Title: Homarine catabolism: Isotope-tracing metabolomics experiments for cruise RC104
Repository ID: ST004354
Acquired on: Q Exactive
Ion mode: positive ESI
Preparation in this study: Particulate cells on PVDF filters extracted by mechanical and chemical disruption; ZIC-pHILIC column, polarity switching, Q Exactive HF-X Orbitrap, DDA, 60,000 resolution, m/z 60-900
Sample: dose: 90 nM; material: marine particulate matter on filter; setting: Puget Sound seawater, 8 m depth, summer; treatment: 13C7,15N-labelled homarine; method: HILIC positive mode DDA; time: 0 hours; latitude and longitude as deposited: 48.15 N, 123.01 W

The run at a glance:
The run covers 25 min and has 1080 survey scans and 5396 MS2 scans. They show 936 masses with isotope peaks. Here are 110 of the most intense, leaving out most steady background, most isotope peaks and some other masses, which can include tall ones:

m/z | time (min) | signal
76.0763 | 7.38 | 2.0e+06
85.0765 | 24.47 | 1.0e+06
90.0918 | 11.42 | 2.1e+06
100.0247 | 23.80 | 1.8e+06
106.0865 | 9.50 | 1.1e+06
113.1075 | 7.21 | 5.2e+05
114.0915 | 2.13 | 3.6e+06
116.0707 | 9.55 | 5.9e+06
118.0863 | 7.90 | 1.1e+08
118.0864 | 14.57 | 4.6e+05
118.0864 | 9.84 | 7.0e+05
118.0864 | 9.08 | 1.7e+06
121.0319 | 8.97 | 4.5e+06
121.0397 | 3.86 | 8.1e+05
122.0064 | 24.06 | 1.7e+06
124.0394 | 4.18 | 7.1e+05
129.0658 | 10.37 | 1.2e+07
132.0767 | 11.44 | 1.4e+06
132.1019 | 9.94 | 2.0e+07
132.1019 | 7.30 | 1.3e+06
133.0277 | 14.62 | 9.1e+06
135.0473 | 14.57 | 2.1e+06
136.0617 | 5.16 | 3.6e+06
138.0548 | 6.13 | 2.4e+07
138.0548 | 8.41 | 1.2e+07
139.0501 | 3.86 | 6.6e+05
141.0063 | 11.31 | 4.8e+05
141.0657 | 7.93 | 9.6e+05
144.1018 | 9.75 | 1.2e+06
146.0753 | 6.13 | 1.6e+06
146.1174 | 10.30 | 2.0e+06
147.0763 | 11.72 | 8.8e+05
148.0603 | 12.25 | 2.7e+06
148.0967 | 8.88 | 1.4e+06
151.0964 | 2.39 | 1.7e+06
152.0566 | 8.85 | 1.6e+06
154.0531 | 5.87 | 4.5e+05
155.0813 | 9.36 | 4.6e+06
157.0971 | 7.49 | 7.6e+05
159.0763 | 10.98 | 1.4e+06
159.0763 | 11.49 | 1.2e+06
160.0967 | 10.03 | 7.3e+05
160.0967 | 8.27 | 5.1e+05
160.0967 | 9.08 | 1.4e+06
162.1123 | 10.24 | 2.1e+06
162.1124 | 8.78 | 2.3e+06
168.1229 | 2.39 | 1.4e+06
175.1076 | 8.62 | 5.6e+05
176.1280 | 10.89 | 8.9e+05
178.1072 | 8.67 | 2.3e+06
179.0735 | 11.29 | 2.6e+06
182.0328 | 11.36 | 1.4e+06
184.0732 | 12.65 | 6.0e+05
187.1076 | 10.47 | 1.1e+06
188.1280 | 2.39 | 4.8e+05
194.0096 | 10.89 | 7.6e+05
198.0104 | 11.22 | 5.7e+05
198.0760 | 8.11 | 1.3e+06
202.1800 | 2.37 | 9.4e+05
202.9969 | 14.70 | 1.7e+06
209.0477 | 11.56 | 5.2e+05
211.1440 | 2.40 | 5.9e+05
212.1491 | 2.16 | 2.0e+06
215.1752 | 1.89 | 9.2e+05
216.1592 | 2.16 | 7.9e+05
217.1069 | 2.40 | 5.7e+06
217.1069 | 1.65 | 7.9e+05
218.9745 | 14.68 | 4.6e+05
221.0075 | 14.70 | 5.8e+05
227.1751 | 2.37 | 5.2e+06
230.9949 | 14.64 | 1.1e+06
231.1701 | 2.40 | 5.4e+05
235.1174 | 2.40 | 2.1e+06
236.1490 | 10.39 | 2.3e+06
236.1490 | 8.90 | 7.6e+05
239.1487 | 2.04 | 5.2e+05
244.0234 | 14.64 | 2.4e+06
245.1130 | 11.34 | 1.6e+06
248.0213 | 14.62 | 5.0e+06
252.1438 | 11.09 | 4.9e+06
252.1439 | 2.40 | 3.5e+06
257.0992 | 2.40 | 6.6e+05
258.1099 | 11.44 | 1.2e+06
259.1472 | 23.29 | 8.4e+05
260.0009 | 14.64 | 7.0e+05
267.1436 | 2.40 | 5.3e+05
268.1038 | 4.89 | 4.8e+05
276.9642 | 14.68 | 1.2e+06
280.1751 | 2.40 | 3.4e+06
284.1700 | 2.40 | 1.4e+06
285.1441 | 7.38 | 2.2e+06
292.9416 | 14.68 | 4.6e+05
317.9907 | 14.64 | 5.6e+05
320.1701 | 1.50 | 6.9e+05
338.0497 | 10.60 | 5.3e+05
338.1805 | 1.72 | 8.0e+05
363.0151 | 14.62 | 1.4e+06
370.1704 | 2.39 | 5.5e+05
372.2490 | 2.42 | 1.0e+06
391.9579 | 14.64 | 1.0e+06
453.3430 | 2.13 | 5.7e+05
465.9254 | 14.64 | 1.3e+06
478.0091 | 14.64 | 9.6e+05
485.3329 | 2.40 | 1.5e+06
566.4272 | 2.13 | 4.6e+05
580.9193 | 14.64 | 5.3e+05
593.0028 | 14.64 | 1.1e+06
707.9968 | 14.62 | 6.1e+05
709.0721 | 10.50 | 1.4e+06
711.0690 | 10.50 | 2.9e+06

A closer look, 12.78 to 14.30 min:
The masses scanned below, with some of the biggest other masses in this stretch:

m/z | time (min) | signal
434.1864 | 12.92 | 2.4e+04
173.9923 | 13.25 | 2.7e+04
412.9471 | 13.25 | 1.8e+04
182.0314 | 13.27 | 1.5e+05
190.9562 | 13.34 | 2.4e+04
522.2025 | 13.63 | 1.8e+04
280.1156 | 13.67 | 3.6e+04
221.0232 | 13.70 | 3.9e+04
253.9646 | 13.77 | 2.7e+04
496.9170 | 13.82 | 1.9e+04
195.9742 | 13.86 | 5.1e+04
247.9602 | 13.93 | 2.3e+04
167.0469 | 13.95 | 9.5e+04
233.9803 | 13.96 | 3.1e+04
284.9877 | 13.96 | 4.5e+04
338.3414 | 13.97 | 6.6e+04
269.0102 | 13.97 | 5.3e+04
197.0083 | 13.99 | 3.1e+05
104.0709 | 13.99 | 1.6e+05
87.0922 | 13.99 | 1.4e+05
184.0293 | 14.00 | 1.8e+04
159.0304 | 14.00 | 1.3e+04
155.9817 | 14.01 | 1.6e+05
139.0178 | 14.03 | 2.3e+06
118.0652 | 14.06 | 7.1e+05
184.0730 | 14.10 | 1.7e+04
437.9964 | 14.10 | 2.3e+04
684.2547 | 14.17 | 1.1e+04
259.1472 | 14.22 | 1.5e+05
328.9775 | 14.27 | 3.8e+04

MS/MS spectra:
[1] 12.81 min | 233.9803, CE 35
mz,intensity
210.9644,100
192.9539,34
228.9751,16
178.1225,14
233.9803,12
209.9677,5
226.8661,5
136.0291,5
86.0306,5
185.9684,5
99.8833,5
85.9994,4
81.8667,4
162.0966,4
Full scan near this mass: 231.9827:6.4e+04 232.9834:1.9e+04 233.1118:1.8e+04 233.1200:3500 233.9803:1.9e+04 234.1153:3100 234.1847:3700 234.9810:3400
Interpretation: Reads as inorganic or metal-containing ion. (p = 0.80)

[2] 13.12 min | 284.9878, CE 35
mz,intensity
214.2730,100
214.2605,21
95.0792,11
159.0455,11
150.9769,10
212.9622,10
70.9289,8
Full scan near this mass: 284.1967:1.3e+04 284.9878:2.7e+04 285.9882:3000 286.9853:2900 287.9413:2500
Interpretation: Reads as inorganic or metal-containing ion. This scan alone may not settle the call. (p = 0.78)

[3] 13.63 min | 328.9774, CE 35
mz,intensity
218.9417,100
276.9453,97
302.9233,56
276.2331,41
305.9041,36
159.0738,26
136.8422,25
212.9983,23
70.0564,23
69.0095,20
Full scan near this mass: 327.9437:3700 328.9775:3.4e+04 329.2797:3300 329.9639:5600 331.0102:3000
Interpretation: Reads as inorganic or metal-containing ion. This scan alone may not settle the call. (p = 0.78)

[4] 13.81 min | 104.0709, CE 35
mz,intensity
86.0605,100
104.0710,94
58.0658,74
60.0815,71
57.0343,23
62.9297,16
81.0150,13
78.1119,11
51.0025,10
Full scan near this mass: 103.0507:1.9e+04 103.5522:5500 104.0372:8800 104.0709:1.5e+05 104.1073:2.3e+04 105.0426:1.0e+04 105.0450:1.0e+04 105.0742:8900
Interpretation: [M+H]+ of C4H9NO2, probably 3-aminoisobutanoic acid, CC(CN)C(=O)O. (p = 0.75).
Annotated peaks:
  57.0343 = C3H5O+ (CH5NO lost)
  58.0658 = C3H8N+ (CH2O2 lost)
  60.0815 = C3H10N+ (CO2 lost)
  86.0605 = C4H8NO+ (H2O lost)
  104.0710 = C4H10NO2+ precursor
Candidates for C4H9NO2 [M+H]+, with the chance of each:
  0.75 3-aminoisobutanoic acid, CC(CN)C(=O)O
  0.25 other

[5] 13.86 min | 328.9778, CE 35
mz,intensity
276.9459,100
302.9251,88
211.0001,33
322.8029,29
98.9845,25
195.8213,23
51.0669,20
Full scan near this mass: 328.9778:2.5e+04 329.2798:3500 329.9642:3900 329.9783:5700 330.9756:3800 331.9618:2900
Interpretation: Reads as inorganic or metal-containing ion. (p = 0.65)

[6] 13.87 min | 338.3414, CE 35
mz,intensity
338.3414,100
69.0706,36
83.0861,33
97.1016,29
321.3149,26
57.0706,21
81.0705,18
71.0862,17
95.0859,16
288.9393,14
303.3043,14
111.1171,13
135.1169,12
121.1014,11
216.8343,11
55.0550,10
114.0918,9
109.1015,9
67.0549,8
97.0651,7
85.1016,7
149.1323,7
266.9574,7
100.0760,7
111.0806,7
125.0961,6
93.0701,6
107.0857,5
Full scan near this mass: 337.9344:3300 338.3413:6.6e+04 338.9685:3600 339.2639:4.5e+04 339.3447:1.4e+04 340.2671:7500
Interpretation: Ion C22H44NO+, likely [M+H]+ of C22H43NO; structure open. (p = 0.92). Class: Fatty Acyls.
Annotated peaks:
  55.0550 = C4H7+
  57.0706 = C4H9+
  67.0549 = C5H7+
  69.0706 = C5H9+
  71.0862 = C5H11+
  81.0705 = C6H9+
  83.0861 = C6H11+
  85.1016 = C6H13+
  93.0701 = C7H9+
  95.0859 = C7H11+
  97.0651 = C6H9O+
  97.1016 = C7H13+
  100.0760 = C5H10NO+
  107.0857 = C8H11+
  109.1015 = C8H13+
  111.0806 = C7H11O+
  111.1171 = C8H15+
  114.0918 = C6H12NO+
  121.1014 = C9H13+
  125.0961 = C8H13O+
  135.1169 = C10H15+
  149.1323 = C11H17+
  338.3414 = C22H44NO+ precursor

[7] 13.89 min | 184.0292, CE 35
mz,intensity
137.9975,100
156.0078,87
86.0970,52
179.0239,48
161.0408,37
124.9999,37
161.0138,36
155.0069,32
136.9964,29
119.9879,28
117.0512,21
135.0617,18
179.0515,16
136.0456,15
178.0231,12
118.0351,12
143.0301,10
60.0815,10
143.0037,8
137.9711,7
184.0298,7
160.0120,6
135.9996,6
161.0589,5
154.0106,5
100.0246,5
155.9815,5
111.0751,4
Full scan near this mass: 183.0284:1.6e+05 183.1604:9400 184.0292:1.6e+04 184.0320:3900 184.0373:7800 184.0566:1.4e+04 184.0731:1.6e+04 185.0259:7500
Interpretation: Likely iron adduct ion: FeC6H12N2O+. (p = 0.80) The spectrum may be mixed.

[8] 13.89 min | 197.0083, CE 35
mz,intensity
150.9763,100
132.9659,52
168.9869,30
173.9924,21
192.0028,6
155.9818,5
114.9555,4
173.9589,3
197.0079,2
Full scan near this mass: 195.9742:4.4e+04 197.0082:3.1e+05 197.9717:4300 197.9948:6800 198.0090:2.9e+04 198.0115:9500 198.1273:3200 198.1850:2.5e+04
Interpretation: Reads as inorganic or metal-containing ion. (p = 0.80)

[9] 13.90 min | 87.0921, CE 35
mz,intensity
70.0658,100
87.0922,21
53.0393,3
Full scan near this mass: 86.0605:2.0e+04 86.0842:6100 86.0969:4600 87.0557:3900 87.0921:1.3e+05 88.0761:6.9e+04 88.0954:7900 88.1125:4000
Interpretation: Ion C4H11N2+, likely [M+H]+ of C4H10N2; structure open. (p = 0.85).
Annotated peaks:
  70.0658 = C4H8N+ (NH3 lost)
  87.0922 = C4H11N2+ precursor
Candidates for C4H10N2 [M+H]+, with the chance of each:
  0.11 2-methylprop-1-ene-1,1-diamine, CC(C)=C(N)N
  0.04 1-imino-2-methylpropan-2-amine, CC(C)(N)C=N
  0.04 but-3-ene-1,1-diamine, C=CCC(N)N
  0.04 2-(methylideneamino)propan-2-amine, C=NC(C)(C)N
  0.03 pyrrolidin-3-amine, NC1CCNC1
  0.74 other

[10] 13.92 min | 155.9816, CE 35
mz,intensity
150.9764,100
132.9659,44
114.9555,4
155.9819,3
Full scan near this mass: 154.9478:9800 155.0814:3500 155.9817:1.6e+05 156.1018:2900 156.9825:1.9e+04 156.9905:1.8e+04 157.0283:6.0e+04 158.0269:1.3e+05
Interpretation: Reads as inorganic or metal-containing ion. (p = 0.80)

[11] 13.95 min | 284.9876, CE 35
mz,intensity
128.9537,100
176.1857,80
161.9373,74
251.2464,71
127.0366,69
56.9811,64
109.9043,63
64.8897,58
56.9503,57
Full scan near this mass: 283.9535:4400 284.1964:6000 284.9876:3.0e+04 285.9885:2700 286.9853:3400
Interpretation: Reads as inorganic or metal-containing ion. (p = 0.65)

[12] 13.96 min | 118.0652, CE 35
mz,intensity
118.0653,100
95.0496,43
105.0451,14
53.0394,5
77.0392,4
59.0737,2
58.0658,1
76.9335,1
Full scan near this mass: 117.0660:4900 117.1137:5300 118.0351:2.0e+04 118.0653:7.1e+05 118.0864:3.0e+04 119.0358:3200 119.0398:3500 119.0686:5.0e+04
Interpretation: Best ion formula, uncertain: C8H8N+.

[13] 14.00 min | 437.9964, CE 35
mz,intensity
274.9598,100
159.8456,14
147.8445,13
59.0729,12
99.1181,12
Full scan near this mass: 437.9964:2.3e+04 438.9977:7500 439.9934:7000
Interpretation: Reads as inorganic or metal-containing ion. (p = 0.65)

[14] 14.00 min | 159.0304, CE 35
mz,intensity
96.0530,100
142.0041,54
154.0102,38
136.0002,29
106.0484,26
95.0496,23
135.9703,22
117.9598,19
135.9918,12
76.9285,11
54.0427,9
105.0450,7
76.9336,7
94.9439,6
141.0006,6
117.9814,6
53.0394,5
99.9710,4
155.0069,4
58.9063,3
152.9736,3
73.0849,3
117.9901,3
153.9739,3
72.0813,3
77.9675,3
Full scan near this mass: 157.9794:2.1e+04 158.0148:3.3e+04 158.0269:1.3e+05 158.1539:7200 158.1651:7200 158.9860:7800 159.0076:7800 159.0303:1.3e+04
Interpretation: The ion is C6H8NO2S+. The selected precursor is its M+1 isotope peak. The spectrum may be mixed.

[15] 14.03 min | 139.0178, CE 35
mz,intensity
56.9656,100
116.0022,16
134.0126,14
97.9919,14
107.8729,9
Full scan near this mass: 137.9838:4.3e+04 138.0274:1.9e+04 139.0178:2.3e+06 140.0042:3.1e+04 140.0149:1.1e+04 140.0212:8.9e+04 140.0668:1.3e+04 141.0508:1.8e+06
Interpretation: Reads as inorganic or metal-containing ion. This scan alone may not settle the call. (p = 0.78)

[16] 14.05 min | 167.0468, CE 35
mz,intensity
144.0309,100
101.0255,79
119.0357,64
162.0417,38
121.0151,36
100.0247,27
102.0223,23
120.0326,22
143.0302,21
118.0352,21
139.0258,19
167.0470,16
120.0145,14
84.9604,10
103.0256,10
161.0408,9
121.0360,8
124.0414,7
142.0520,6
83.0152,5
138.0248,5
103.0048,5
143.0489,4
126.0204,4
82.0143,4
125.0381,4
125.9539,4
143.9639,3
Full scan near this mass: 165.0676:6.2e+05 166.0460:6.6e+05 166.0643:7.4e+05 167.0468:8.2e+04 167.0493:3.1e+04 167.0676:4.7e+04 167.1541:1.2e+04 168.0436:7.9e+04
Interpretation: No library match. No formula scored well. The spectrum may be mixed.

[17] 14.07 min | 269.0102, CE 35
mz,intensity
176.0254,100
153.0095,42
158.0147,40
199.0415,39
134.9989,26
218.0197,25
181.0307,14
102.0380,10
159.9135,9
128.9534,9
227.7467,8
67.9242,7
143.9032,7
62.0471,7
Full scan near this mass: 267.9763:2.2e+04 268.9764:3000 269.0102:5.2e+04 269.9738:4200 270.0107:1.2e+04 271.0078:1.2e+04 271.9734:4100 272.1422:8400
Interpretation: Reads as metal adduct ion. (p = 0.51)

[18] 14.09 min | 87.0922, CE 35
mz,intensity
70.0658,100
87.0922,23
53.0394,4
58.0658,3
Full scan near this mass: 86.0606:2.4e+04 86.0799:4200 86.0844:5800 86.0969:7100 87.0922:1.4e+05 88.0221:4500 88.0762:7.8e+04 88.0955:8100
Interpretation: Ion C4H11N2+, likely [M+H]+ of C4H10N2; structure open. (p = 0.85).
Annotated peaks:
  70.0658 = C4H8N+ (NH3 lost)
  87.0922 = C4H11N2+ precursor
Candidates for C4H10N2 [M+H]+, with the chance of each:
  0.11 2-methylprop-1-ene-1,1-diamine, CC(C)=C(N)N
  0.04 1-imino-2-methylpropan-2-amine, CC(C)(N)C=N
  0.04 but-3-ene-1,1-diamine, C=CCC(N)N
  0.04 2-(methylideneamino)propan-2-amine, C=NC(C)(C)N
  0.03 pyrrolidin-3-amine, NC1CCNC1
  0.74 other

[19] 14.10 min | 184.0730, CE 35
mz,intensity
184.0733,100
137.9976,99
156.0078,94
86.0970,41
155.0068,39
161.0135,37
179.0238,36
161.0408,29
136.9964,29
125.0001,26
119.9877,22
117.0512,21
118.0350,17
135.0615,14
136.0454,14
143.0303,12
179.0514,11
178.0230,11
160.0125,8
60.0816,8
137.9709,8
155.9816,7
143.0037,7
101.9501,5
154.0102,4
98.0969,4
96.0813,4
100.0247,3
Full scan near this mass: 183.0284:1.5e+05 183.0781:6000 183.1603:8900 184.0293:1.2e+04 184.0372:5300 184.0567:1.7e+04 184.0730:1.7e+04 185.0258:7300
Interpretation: The ion is C5H15NO4P+. This scan alone may not settle the call. Some main peaks are unassigned, so the spectrum may be mixed. The spectrum may be mixed.

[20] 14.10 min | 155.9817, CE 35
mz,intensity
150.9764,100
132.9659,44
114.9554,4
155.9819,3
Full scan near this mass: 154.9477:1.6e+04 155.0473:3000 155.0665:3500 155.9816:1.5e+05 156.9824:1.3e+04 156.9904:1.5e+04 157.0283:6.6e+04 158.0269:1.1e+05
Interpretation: Reads as inorganic or metal-containing ion. (p = 0.80)

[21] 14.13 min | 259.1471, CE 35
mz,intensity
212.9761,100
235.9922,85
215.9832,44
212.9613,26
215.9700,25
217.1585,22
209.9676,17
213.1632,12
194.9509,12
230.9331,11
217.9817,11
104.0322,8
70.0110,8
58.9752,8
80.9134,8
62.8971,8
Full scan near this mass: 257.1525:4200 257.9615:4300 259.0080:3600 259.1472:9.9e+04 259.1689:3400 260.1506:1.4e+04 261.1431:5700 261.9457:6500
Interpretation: Reads as inorganic or metal-containing ion. This scan alone may not settle the call. (p = 0.78)

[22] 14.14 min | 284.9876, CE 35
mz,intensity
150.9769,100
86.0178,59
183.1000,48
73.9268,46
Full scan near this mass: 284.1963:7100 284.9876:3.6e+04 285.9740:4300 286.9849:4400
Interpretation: Reads as inorganic or metal-containing ion. This scan alone may not settle the call. (p = 0.78)

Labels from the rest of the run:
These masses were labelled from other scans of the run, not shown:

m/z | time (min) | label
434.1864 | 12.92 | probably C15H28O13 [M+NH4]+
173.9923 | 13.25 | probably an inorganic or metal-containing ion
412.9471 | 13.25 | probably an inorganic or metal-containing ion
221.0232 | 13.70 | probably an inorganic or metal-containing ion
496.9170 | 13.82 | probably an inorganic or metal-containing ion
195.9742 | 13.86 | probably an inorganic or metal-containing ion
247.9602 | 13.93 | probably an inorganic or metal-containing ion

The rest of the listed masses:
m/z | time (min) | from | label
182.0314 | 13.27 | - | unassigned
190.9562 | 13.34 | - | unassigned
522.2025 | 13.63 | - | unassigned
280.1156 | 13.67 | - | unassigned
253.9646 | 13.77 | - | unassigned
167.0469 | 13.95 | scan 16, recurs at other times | unassigned (perhaps background, or a peak's tail)
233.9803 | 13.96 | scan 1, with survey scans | probably an isotope peak of 231.9827
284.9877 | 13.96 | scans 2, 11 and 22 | probably an inorganic or metal-containing ion
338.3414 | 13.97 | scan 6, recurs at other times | probably C22H43NO [M+H]+ (perhaps background, or a peak's tail)
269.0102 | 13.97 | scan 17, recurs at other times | probably a metal adduct ion (perhaps background, or a peak's tail)
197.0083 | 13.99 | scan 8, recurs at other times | probably an inorganic or metal-containing ion (perhaps background, or a peak's tail)
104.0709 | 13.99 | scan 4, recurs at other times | likely 3-aminoisobutanoic acid, C4H9NO2 [M+H]+ (perhaps background, or a peak's tail)
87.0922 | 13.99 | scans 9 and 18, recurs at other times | probably C4H10N2 [M+H]+ (perhaps background, or a peak's tail)
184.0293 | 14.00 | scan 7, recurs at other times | probably an iron adduct ion (perhaps background, or a peak's tail)
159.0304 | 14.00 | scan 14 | perhaps an isotope peak of C6H8NO2S+
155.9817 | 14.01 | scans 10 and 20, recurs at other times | probably an inorganic or metal-containing ion (perhaps background, or a peak's tail)
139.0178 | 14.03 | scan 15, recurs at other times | probably an inorganic or metal-containing ion (perhaps background, or a peak's tail)
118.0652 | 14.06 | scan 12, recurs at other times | tentatively C8H8N+ (perhaps background, or a peak's tail)
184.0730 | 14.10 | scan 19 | probably C5H15NO4P+ (the spectrum may be mixed)
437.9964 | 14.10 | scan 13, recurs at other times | probably an inorganic or metal-containing ion (perhaps background, or a peak's tail)
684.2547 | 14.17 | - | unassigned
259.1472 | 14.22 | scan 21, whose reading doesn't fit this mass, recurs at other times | unassigned (perhaps background, or a peak's tail)
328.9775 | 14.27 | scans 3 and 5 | probably an inorganic or metal-containing ion